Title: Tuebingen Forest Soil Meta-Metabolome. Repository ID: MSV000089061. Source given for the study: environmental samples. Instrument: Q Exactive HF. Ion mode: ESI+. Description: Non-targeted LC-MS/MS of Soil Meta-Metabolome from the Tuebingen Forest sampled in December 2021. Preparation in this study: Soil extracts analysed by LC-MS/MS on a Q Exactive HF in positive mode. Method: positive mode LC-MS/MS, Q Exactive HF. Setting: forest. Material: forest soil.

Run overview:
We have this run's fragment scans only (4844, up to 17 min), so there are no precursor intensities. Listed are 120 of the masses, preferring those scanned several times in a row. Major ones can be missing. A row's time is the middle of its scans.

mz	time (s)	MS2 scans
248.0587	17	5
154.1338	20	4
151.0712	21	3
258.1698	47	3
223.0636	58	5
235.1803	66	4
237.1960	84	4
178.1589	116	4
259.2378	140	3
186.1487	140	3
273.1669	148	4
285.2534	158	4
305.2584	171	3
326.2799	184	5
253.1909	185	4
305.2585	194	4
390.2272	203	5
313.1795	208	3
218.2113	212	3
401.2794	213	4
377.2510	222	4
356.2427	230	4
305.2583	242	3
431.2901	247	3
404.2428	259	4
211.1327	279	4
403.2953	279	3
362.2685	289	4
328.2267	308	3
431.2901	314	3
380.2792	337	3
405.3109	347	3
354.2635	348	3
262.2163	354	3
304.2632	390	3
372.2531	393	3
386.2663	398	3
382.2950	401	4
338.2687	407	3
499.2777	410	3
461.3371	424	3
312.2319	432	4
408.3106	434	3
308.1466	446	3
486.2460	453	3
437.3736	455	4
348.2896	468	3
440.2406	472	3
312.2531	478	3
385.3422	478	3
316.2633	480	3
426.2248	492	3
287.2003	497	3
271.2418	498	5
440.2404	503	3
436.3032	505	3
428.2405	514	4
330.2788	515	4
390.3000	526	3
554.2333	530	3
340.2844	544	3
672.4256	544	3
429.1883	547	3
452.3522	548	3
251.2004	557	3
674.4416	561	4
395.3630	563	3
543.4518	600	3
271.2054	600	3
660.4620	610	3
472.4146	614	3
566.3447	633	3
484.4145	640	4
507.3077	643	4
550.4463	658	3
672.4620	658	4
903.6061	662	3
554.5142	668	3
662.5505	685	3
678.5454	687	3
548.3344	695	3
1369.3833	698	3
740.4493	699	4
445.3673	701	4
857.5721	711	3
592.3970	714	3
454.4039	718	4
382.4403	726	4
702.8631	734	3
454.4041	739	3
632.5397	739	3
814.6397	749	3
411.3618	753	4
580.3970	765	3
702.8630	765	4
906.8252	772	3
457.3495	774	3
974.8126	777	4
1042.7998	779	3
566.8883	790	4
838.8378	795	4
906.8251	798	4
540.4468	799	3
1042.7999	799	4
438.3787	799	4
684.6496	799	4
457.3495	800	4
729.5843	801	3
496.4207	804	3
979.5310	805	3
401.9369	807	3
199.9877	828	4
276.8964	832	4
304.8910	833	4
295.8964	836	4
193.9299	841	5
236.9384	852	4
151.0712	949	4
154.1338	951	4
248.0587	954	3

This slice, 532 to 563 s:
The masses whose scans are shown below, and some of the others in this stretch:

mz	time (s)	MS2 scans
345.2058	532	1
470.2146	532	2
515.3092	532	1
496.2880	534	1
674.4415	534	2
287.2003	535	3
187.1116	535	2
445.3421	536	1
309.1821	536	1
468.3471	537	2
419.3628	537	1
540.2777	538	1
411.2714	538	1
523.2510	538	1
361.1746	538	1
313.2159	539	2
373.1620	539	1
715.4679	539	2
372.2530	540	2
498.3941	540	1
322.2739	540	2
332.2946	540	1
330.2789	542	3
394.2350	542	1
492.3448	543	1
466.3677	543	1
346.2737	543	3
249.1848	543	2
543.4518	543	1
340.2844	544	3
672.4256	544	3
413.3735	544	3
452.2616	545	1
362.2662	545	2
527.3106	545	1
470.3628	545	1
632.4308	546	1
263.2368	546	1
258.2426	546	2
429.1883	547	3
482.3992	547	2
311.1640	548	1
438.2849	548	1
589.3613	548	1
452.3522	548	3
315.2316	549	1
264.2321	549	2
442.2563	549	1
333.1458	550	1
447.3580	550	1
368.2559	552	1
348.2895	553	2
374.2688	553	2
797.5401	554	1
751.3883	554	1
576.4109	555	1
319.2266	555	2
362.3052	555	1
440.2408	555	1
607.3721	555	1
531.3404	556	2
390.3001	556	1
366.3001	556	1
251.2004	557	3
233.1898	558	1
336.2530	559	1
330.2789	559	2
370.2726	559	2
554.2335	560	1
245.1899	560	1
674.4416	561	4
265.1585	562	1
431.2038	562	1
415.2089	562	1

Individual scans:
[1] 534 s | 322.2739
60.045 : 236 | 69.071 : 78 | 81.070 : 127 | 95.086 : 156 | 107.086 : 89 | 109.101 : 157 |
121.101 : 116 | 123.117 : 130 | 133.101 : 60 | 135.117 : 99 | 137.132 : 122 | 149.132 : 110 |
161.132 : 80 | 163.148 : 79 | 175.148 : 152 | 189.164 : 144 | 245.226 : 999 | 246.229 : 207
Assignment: Composition C20H36NO2+; not identified further. Estimated probability 1.00.
Peak assignments:
m/z 60.045 C2H6NO+
m/z 69.071 C5H9+
m/z 81.070 C6H9+
m/z 95.086 C7H11+
m/z 107.086 C8H11+
m/z 109.101 C8H13+
m/z 137.132 C10H17+
m/z 149.132 C11H17+
m/z 161.132 C12H17+
m/z 163.148 C12H19+
m/z 175.148 C13H19+
m/z 189.164 C14H21+
m/z 245.226 C18H29+ loss of C2H7NO2

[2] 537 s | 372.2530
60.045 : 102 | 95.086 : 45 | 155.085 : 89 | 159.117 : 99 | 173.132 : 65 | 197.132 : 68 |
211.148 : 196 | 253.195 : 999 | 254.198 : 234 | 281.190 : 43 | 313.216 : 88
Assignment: Likely formula C23H33NO3 ([M+H]+, ion C23H34NO3+). Estimated probability 0.93.
Possible structures for C23H33NO3 [M+H]+ (probability):
COC(=O)C1(C)CCCC2(C)c3ccc(C(C)C)cc3C(NC(C)=O)CC12 (in silico) (12%)
none of these (88%)
Peak assignments:
m/z 60.045 C2H6NO+
m/z 95.086 C7H11+
m/z 155.085 C12H11+
m/z 197.132 C15H17+
m/z 211.148 C16H19+
m/z 253.195 C19H25+
m/z 281.190 C20H25O+ loss of C3H9NO2
m/z 313.216 C21H29O2+ loss of C2H5NO

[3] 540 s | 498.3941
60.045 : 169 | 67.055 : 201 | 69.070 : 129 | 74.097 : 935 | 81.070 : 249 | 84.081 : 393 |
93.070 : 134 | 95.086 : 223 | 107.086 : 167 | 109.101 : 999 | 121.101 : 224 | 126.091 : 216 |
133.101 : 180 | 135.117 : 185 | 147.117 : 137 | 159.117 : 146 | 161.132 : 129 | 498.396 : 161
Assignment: Tentative composition C32H52NO3+. Estimated probability 0.84. Class: Prenol lipids.
Peak assignments:
m/z 60.045 C2H6NO+
m/z 67.055 C5H7+
m/z 69.070 C5H9+
m/z 74.097 C4H12N+
m/z 81.070 C6H9+
m/z 84.081 C5H10N+
m/z 93.070 C7H9+
m/z 95.086 C7H11+
m/z 107.086 C8H11+
m/z 109.101 C8H13+
m/z 126.091 C7H12NO+
m/z 161.132 C12H17+
m/z 498.396 precursor

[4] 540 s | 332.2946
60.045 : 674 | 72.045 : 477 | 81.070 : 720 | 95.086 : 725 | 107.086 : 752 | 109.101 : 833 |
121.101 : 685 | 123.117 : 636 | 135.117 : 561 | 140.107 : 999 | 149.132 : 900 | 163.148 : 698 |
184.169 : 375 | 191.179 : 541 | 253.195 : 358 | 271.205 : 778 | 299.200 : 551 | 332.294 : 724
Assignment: Composition C22H38NO+; not identified further. Estimated probability 1.00.
Peak assignments:
m/z 60.045 C2H6NO+
m/z 72.045 C3H6NO+
m/z 81.070 C6H9+
m/z 95.086 C7H11+
m/z 107.086 C8H11+
m/z 109.101 C8H13+
m/z 140.107 C8H14NO+
m/z 149.132 C11H17+
m/z 163.148 C12H19+
m/z 184.169 C11H22NO+
m/z 191.179 C14H23+
m/z 332.294 precursor

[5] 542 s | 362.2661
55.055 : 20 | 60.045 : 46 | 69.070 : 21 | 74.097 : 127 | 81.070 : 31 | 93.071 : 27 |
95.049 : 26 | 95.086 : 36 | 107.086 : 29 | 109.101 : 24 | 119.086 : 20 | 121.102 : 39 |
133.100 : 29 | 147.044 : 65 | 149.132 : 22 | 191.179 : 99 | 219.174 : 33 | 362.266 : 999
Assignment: Composition C20H37NNaO3+; not identified further. This ion alone may not settle the call. Estimated probability 0.94.
Peak assignments:
m/z 55.055 C4H7+
m/z 60.045 C2H6NO+
m/z 69.070 C5H9+
m/z 74.097 C4H12N+
m/z 81.070 C6H9+
m/z 93.071 C7H9+
m/z 95.049 C6H7O+
m/z 95.086 C7H11+
m/z 107.086 C8H11+
m/z 109.101 C8H13+
m/z 119.086 C9H11+
m/z 149.132 C11H17+
m/z 191.179 C14H23+
m/z 219.174 C15H23O+
m/z 362.266 precursor

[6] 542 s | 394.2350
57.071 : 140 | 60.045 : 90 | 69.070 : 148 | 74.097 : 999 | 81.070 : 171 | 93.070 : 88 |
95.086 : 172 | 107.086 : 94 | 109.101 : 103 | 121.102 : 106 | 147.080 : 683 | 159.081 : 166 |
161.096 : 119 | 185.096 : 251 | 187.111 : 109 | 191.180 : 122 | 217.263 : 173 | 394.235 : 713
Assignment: Appears at about the same time as scan 2, and together they fit one molecule, C23H33NO3, as [M+H]+ there and [M+Na]+ here. The ion is then C23H33NNaO3+.
Peak assignments:
m/z 57.071 C4H9+
m/z 60.045 C2H6NO+
m/z 69.070 C5H9+
m/z 74.097 C4H12N+
m/z 81.070 C6H9+
m/z 93.070 C7H9+
m/z 95.086 C7H11+
m/z 107.086 C8H11+
m/z 109.101 C8H13+
m/z 147.080 C10H11O+
m/z 159.081 C11H11O+
m/z 161.096 C11H13O+
m/z 185.096 C13H13O+
m/z 187.111 C13H15O+
m/z 191.180 C14H23+
m/z 394.235 precursor

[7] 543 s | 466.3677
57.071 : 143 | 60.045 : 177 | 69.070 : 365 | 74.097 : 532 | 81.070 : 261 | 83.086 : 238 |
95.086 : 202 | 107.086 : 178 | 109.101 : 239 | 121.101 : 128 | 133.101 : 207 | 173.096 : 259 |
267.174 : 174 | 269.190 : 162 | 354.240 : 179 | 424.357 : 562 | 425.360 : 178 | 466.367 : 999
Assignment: Neutral losses: C2H2O to 424.357. Fragments with one fitting formula: 109.101 C8H13+, 107.086 C8H11+, 95.086 C7H11+, 83.086 C6H11+, 81.070 C6H9+. No confident formula. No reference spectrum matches.

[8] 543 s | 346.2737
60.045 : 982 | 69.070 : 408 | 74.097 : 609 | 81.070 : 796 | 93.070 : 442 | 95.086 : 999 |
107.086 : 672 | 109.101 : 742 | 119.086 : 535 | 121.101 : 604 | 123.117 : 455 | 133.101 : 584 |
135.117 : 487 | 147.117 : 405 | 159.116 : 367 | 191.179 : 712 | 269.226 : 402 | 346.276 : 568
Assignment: Composition C22H36NO2+; not identified further. Estimated probability 0.99. Class: Prenol lipids.
Peak assignments:
m/z 60.045 C2H6NO+
m/z 69.070 C5H9+
m/z 74.097 C4H12N+
m/z 81.070 C6H9+
m/z 93.070 C7H9+
m/z 95.086 C7H11+
m/z 107.086 C8H11+
m/z 109.101 C8H13+
m/z 119.086 C9H11+
m/z 191.179 C14H23+
m/z 269.226 C20H29+ loss of C2H7NO2
m/z 346.276 precursor

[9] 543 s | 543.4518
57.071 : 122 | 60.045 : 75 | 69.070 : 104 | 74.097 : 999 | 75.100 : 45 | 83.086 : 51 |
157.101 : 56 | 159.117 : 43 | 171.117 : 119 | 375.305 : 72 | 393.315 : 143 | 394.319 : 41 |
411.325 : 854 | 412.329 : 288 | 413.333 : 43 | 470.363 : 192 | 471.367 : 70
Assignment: Tentative composition C34H59N2O3+. This ion alone may not settle the call. Estimated probability 0.62.
Peak assignments:
m/z 57.071 C4H9+
m/z 60.045 C2H6NO+
m/z 69.070 C5H9+
m/z 74.097 C4H12N+
m/z 83.086 C6H11+
m/z 157.101 C12H13+
m/z 171.117 C13H15+
m/z 411.325 C28H43O2+
m/z 470.363 C30H48NO3+ loss of C4H11N

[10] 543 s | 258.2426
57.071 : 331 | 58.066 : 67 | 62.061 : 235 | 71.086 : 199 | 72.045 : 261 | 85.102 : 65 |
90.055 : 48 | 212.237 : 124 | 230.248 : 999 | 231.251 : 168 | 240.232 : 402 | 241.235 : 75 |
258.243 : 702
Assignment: Likely formula C15H31NO2 ([M+H]+, ion C15H32NO2+). Estimated probability 0.91. Class: Carboxylic acids and derivatives.
Possible structures for C15H31NO2 [M+H]+ (probability):
CCCCCCCCCCCCN(C=O)CCO (in silico) (20%)
none of these (80%)
Peak assignments:
m/z 57.071 C4H9+
m/z 58.066 C3H8N+
m/z 62.061 C2H8NO+
m/z 71.086 C5H11+
m/z 72.045 C3H6NO+
m/z 85.102 C6H13+
m/z 90.055 C3H8NO2+
m/z 212.237 C14H30N+ loss of CH2O2
m/z 230.248 C14H32NO+ loss of CO
m/z 240.232 C15H30NO+ loss of H2O
m/z 258.243 precursor

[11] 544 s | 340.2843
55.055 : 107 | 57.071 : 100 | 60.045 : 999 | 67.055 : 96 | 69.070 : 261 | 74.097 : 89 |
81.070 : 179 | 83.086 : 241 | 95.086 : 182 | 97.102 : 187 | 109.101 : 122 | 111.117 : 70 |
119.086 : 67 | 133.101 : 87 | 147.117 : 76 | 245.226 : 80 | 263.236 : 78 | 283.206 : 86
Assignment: Composition C20H38NO3+; not identified further. Estimated probability 1.00.
Peak assignments:
m/z 55.055 C4H7+
m/z 57.071 C4H9+
m/z 60.045 C2H6NO+
m/z 67.055 C5H7+
m/z 69.070 C5H9+
m/z 74.097 C4H12N+
m/z 81.070 C6H9+
m/z 83.086 C6H11+
m/z 95.086 C7H11+
m/z 97.102 C7H13+
m/z 109.101 C8H13+
m/z 111.117 C8H15+
m/z 119.086 C9H11+
m/z 245.226 C18H29+
m/z 263.236 C18H31O+ loss of C2H7NO2

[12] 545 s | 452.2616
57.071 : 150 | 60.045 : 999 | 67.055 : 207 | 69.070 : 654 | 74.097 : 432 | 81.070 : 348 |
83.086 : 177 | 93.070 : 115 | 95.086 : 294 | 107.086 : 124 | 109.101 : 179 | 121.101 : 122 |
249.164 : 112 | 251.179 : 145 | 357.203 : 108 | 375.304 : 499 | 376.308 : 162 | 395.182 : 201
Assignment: Tentative composition C22H39NNaO7+. This ion alone may not settle the call. Estimated probability 0.80.
Peak assignments:
m/z 57.071 C4H9+
m/z 60.045 C2H6NO+
m/z 67.055 C5H7+
m/z 69.070 C5H9+
m/z 74.097 C4H12N+
m/z 81.070 C6H9+
m/z 83.086 C6H11+
m/z 93.070 C7H9+
m/z 95.086 C7H11+
m/z 107.086 C8H11+
m/z 109.101 C8H13+
m/z 249.164 C19H21+
m/z 251.179 C19H23+

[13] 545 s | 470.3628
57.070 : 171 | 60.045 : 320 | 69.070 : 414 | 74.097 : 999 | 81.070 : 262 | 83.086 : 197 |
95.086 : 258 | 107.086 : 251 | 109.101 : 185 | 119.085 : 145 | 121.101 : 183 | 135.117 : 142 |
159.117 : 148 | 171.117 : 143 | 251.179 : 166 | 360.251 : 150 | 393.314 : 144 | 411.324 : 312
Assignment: Composition C30H48NO3+; not identified further. Estimated probability 0.99.
Peak assignments:
m/z 57.070 C4H9+
m/z 60.045 C2H6NO+
m/z 69.070 C5H9+
m/z 74.097 C4H12N+
m/z 81.070 C6H9+
m/z 83.086 C6H11+
m/z 95.086 C7H11+
m/z 107.086 C8H11+
m/z 109.101 C8H13+
m/z 119.085 C9H11+
m/z 171.117 C13H15+
m/z 251.179 C19H23+

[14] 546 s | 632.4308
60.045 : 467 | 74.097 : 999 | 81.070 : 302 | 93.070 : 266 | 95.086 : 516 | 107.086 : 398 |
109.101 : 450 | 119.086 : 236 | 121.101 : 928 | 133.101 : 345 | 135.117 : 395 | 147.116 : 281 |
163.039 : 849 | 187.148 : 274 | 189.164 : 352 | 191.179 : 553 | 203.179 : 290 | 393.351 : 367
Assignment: Fragments with one fitting formula: 119.086 C9H11+, 109.101 C8H13+, 107.086 C8H11+, 95.086 C7H11+, 93.070 C7H9+. No confident formula. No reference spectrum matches.

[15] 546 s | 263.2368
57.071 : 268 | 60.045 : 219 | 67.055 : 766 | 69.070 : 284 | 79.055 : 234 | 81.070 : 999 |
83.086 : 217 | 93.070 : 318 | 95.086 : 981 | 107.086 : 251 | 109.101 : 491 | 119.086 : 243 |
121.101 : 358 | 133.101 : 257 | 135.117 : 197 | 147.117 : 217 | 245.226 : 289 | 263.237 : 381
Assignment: Composition C18H31O+; not identified further. Estimated probability 1.00. Class: Fatty Acyls.
Peak assignments:
m/z 57.071 C4H9+
m/z 67.055 C5H7+
m/z 69.070 C5H9+
m/z 79.055 C6H7+
m/z 81.070 C6H9+
m/z 83.086 C6H11+
m/z 93.070 C7H9+
m/z 95.086 C7H11+
m/z 107.086 C8H11+
m/z 109.101 C8H13+
m/z 119.086 C9H11+
m/z 245.226 C18H29+ loss of H2O
m/z 263.237 precursor

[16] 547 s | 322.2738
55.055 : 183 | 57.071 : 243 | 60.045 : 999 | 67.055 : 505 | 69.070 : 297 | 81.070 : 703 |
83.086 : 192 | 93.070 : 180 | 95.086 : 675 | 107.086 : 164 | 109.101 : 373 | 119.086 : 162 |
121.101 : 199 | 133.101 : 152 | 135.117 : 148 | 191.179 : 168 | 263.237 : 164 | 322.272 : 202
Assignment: Composition C20H36NO2+; not identified further. Estimated probability 1.00.
Peak assignments:
m/z 55.055 C4H7+
m/z 57.071 C4H9+
m/z 60.045 C2H6NO+
m/z 67.055 C5H7+
m/z 69.070 C5H9+
m/z 81.070 C6H9+
m/z 83.086 C6H11+
m/z 93.070 C7H9+
m/z 95.086 C7H11+
m/z 107.086 C8H11+
m/z 109.101 C8H13+
m/z 119.086 C9H11+
m/z 191.179 C14H23+
m/z 263.237 C18H31O+ loss of C2H5NO
m/z 322.272 precursor

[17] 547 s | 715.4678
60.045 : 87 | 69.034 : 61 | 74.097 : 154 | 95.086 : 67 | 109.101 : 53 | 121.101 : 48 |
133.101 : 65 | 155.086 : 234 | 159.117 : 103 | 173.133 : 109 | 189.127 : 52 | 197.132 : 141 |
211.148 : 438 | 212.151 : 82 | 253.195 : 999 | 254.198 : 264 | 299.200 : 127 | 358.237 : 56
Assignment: Composition C44H63N2O6+; not identified further. Estimated probability 0.93.
Possible structures for C22H31NO3 [2M+H]+ (probability):
CC(=O)NC1CC2C(C)(C(=O)O)CCCC2(C)c2ccc(C(C)C)cc21 (in silico) (21%)
none of these (79%)
Peak assignments:
m/z 60.045 C2H6NO+
m/z 69.034 C4H5O+
m/z 74.097 C4H12N+
m/z 95.086 C7H11+
m/z 109.101 C8H13+
m/z 155.086 C12H11+
m/z 189.127 C13H17O+
m/z 197.132 C15H17+
m/z 211.148 C16H19+
m/z 253.195 C19H25+
m/z 299.200 C20H27O2+
m/z 358.237 C22H32NO3+

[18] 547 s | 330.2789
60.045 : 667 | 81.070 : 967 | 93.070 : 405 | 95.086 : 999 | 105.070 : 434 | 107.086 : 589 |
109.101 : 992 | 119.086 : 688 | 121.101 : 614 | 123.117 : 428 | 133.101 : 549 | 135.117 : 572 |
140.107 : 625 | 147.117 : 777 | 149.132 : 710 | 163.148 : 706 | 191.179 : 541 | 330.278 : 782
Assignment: Composition C22H36NO+; not identified further. Estimated probability 0.97. Class: Prenol lipids.
Peak assignments:
m/z 60.045 C2H6NO+
m/z 81.070 C6H9+
m/z 93.070 C7H9+
m/z 95.086 C7H11+
m/z 105.070 C8H9+
m/z 107.086 C8H11+
m/z 109.101 C8H13+
m/z 119.086 C9H11+
m/z 140.107 C8H14NO+
m/z 149.132 C11H17+
m/z 163.148 C12H19+
m/z 191.179 C14H23+
m/z 330.278 precursor

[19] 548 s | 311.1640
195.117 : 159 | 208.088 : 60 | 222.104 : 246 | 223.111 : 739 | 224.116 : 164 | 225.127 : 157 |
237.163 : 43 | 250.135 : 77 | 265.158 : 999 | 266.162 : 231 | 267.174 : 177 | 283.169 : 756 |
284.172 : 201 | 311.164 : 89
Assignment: Composition C20H23O3+; not identified further. Estimated probability 0.97.
Peak assignments:
m/z 195.117 C15H15+
m/z 222.104 C16H14O+•
m/z 223.111 C16H15O+ loss of C4H8O2
m/z 225.127 C16H17O+ loss of C4H6O2
m/z 237.163 C18H21+ loss of C2H2O3
m/z 265.158 C19H21O+ loss of CH2O2
m/z 267.174 C19H23O+ loss of CO2
m/z 283.169 C19H23O2+ loss of CO
m/z 311.164 precursor

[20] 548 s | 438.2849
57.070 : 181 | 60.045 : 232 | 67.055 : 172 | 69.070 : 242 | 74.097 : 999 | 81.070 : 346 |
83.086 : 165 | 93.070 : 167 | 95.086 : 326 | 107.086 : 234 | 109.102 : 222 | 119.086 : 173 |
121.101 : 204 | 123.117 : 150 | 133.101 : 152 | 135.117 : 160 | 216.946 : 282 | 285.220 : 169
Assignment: Composition C24H40NO6+; not identified further. Estimated probability 0.99.
Peak assignments:
m/z 57.070 C4H9+
m/z 67.055 C5H7+
m/z 69.070 C5H9+
m/z 81.070 C6H9+
m/z 83.086 C6H11+
m/z 93.070 C7H9+
m/z 95.086 C7H11+
m/z 107.086 C8H11+
m/z 109.102 C8H13+
m/z 119.086 C9H11+

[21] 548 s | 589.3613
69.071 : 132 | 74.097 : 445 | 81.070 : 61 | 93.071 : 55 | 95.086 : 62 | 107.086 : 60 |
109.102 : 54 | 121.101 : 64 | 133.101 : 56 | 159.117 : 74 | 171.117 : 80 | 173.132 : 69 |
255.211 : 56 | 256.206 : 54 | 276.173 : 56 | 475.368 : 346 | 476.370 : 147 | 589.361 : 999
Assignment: Fragments with one fitting formula: 171.117 C13H15+, 109.102 C8H13+, 107.086 C8H11+, 95.086 C7H11+. No confident formula. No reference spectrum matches.

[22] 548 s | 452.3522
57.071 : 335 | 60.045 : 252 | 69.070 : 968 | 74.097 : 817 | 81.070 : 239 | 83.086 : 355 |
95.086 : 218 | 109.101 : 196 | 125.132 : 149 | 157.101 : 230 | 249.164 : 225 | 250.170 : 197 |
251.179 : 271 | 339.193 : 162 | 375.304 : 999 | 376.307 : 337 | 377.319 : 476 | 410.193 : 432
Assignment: Composition C30H46NO2+; not identified further. This ion alone may not settle the call. Estimated probability 0.95.
Peak assignments:
m/z 57.071 C4H9+
m/z 60.045 C2H6NO+
m/z 69.070 C5H9+
m/z 74.097 C4H12N+
m/z 81.070 C6H9+
m/z 83.086 C6H11+
m/z 95.086 C7H11+
m/z 109.101 C8H13+
m/z 125.132 C9H17+
m/z 157.101 C12H13+
m/z 249.164 C19H21+
m/z 251.179 C19H23+
m/z 375.304 C28H39+ loss of C2H7NO2
m/z 377.319 C28H41+ loss of C2H5NO2

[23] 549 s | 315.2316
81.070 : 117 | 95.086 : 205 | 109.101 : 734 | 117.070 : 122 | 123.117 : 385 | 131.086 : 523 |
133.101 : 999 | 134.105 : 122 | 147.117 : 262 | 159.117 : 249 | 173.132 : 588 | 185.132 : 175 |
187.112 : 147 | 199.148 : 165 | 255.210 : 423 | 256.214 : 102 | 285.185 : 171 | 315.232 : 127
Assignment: Composition C21H31O2+; not identified further. Estimated probability 1.00. Class: Prenol lipids.
Peak assignments:
m/z 81.070 C6H9+
m/z 95.086 C7H11+
m/z 109.101 C8H13+
m/z 117.070 C9H9+
m/z 185.132 C14H17+
m/z 187.112 C13H15O+
m/z 199.148 C15H19+
m/z 255.210 C19H27+ loss of C2H4O2
m/z 285.185 C19H25O2+ loss of C2H6
m/z 315.232 precursor

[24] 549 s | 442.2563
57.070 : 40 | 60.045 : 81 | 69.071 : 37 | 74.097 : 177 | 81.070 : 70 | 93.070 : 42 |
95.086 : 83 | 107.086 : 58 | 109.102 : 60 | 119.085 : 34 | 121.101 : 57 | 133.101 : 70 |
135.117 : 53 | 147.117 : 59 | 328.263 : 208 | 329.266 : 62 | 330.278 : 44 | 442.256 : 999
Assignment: Composition C24H37NNaO5+; not identified further. This ion alone may not settle the call. Estimated probability 0.94.
Peak assignments:
m/z 57.070 C4H9+
m/z 60.045 C2H6NO+
m/z 69.071 C5H9+
m/z 74.097 C4H12N+
m/z 81.070 C6H9+
m/z 93.070 C7H9+
m/z 95.086 C7H11+
m/z 107.086 C8H11+
m/z 109.102 C8H13+
m/z 119.085 C9H11+
m/z 328.263 C22H34NO+
m/z 442.256 precursor

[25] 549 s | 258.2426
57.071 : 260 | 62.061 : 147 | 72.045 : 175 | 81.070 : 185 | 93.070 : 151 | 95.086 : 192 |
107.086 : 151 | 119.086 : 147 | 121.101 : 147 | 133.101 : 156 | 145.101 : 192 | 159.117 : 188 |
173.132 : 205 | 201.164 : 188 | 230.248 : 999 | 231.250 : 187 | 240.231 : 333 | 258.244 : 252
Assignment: Composition C15H32NO2+; not identified further. Estimated probability 0.98.
Peak assignments:
m/z 57.071 C4H9+
m/z 62.061 C2H8NO+
m/z 72.045 C3H6NO+
m/z 81.070 C6H9+
m/z 93.070 C7H9+
m/z 95.086 C7H11+
m/z 107.086 C8H11+
m/z 119.086 C9H11+
m/z 230.248 C14H32NO+ loss of CO
m/z 240.231 C15H30NO+ loss of H2O
m/z 258.244 precursor

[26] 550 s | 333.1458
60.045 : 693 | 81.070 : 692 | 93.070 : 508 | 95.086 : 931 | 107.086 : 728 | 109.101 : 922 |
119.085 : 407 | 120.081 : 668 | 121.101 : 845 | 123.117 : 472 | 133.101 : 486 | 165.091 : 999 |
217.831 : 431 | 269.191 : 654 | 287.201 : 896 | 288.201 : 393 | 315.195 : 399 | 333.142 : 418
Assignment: Fragments with one fitting formula: 120.081 C8H10N+, 119.085 C9H11+, 109.101 C8H13+, 107.086 C8H11+, 95.086 C7H11+, 93.070 C7H9+. Commonly read as 120.081 (phenylalanine immonium), though other structures fit. No confident formula. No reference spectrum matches.

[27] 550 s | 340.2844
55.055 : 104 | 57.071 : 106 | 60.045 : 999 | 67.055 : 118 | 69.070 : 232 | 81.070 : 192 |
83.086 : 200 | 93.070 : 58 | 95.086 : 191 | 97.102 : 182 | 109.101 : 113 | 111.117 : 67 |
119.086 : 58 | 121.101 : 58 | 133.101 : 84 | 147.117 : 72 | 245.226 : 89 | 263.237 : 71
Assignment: Composition C20H38NO3+; not identified further. Estimated probability 1.00.
Peak assignments:
m/z 55.055 C4H7+
m/z 57.071 C4H9+
m/z 60.045 C2H6NO+
m/z 67.055 C5H7+
m/z 69.070 C5H9+
m/z 81.070 C6H9+
m/z 83.086 C6H11+
m/z 93.070 C7H9+
m/z 95.086 C7H11+
m/z 97.102 C7H13+
m/z 109.101 C8H13+
m/z 111.117 C8H15+
m/z 119.086 C9H11+
m/z 245.226 C18H29+
m/z 263.237 C18H31O+ loss of C2H7NO2

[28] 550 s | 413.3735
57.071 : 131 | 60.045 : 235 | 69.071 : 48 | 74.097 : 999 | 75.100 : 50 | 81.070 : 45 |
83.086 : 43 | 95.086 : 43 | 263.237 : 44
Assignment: Tentative composition C24H49N2O3+. This ion alone may not settle the call. Estimated probability 0.74.
Peak assignments:
m/z 57.071 C4H9+
m/z 60.045 C2H6NO+
m/z 69.071 C5H9+
m/z 74.097 C4H12N+
m/z 81.070 C6H9+
m/z 83.086 C6H11+
m/z 95.086 C7H11+

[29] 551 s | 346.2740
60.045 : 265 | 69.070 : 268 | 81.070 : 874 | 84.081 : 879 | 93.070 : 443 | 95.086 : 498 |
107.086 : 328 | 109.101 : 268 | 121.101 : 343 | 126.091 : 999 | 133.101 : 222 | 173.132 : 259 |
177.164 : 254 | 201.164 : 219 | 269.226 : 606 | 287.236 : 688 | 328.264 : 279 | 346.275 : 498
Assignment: Composition C22H36NO2+; not identified further. Estimated probability 0.99.
Peak assignments:
m/z 60.045 C2H6NO+
m/z 69.070 C5H9+
m/z 81.070 C6H9+
m/z 84.081 C5H10N+
m/z 93.070 C7H9+
m/z 95.086 C7H11+
m/z 107.086 C8H11+
m/z 109.101 C8H13+
m/z 126.091 C7H12NO+
m/z 177.164 C13H21+
m/z 201.164 C15H21+
m/z 269.226 C20H29+ loss of C2H7NO2
m/z 287.236 C20H31O+ loss of C2H5NO
m/z 328.264 C22H34NO+ loss of H2O
m/z 346.275 precursor

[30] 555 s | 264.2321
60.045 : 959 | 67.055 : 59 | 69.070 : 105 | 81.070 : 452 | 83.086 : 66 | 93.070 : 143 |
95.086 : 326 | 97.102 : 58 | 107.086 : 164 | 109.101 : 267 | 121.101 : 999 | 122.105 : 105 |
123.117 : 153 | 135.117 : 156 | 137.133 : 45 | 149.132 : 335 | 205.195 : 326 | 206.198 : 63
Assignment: Composition C17H30NO+; not identified further. Estimated probability 1.00. Class: Prenol lipids.
Possible structures for C17H29NO [M+H]+ (probability):
CC(=O)NC1(C)CCC(C(C)=CC=CC(C)C)CC1 (16%)
CC(=O)NC(C)(CCC=C(C)C)C1CC=C(C)CC1 (in silico) (6%)
CC(=O)NC12CCCC(C)(CCC3C1CC3(C)C)C2 (4%)
none of these (74%)
Peak assignments:
m/z 60.045 C2H6NO+
m/z 67.055 C5H7+
m/z 69.070 C5H9+
m/z 81.070 C6H9+
m/z 83.086 C6H11+
m/z 93.070 C7H9+
m/z 95.086 C7H11+
m/z 97.102 C7H13+
m/z 107.086 C8H11+
m/z 109.101 C8H13+
m/z 137.133 C10H17+
m/z 149.132 C11H17+
m/z 205.195 C15H25+ loss of C2H5NO

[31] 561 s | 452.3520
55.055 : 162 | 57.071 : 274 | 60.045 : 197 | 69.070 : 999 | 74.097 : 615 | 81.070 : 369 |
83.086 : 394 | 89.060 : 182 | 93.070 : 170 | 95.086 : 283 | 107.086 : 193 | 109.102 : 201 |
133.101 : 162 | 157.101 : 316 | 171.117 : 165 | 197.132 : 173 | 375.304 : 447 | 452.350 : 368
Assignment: Composition C30H46NO2+; not identified further. This ion alone may not settle the call. Estimated probability 0.97.
Peak assignments:
m/z 55.055 C4H7+
m/z 57.071 C4H9+
m/z 60.045 C2H6NO+
m/z 69.070 C5H9+
m/z 74.097 C4H12N+
m/z 81.070 C6H9+
m/z 83.086 C6H11+
m/z 93.070 C7H9+
m/z 95.086 C7H11+
m/z 107.086 C8H11+
m/z 109.102 C8H13+
m/z 157.101 C12H13+
m/z 171.117 C13H15+
m/z 197.132 C15H17+
m/z 375.304 C28H39+ loss of C2H7NO2
m/z 452.350 precursor

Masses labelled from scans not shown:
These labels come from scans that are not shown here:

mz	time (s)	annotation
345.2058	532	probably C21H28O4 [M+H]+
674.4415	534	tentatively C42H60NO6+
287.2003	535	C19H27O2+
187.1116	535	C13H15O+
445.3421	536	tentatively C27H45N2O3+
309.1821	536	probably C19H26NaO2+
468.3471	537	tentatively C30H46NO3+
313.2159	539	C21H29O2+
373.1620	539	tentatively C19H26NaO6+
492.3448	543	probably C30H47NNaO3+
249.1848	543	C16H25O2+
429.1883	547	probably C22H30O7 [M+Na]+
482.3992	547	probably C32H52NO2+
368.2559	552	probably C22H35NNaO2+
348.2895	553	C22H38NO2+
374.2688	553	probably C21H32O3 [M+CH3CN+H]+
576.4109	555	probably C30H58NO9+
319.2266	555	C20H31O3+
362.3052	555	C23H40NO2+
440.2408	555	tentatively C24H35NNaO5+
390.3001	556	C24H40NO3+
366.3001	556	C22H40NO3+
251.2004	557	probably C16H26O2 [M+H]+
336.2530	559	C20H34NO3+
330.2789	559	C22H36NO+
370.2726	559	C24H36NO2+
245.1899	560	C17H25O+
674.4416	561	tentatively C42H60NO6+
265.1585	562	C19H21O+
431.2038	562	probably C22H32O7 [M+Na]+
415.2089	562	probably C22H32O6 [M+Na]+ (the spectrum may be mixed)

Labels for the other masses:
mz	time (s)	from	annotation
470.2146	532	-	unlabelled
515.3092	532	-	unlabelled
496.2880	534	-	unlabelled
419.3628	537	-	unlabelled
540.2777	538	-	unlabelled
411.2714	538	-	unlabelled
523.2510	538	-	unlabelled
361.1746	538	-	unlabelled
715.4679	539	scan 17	C44H63N2O6+
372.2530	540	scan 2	probably C23H33NO3 [M+H]+
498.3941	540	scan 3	tentatively C32H52NO3+
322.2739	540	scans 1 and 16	C20H36NO2+
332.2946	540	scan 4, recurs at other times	C22H38NO+ (perhaps background, or a peak's tail)
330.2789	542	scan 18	C22H36NO+
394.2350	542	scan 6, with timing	probably [M+Na]+ of the molecule that gives 372.2530 (C23H33NO3)
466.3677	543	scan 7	unlabelled
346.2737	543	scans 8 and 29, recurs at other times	C22H36NO2+ (perhaps background, or a peak's tail)
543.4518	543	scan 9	tentatively C34H59N2O3+
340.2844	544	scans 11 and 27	C20H38NO3+
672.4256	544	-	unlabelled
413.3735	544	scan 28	tentatively C24H49N2O3+
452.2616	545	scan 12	tentatively C22H39NNaO7+
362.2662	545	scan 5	probably C20H37NNaO3+
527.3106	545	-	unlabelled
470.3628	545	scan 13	C30H48NO3+
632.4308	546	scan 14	unlabelled
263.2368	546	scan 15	C18H31O+
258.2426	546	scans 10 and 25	probably C15H31NO2 [M+H]+
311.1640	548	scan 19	C20H23O3+
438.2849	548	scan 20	C24H40NO6+
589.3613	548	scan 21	unlabelled
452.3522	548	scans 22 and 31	probably C30H46NO2+
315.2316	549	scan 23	C21H31O2+
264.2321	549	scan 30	C17H30NO+
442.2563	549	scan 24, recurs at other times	probably C24H37NNaO5+ (perhaps background, or a peak's tail)
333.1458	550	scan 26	unlabelled
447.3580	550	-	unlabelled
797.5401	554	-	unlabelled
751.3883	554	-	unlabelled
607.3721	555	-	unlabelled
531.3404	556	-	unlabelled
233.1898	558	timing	probably [M+H-H2O]+ of the molecule that gives 251.2004 (C16H26O2)
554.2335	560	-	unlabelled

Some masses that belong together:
- At 540 s, 2 masses probably come from one molecule, C23H33NO3: 372.2530 [M+H]+ and 394.2350 [M+Na]+.
- At 557 s, 2 masses probably come from one molecule, C16H26O2: 251.2004 [M+H]+ and 233.1898 [M+H-H2O]+.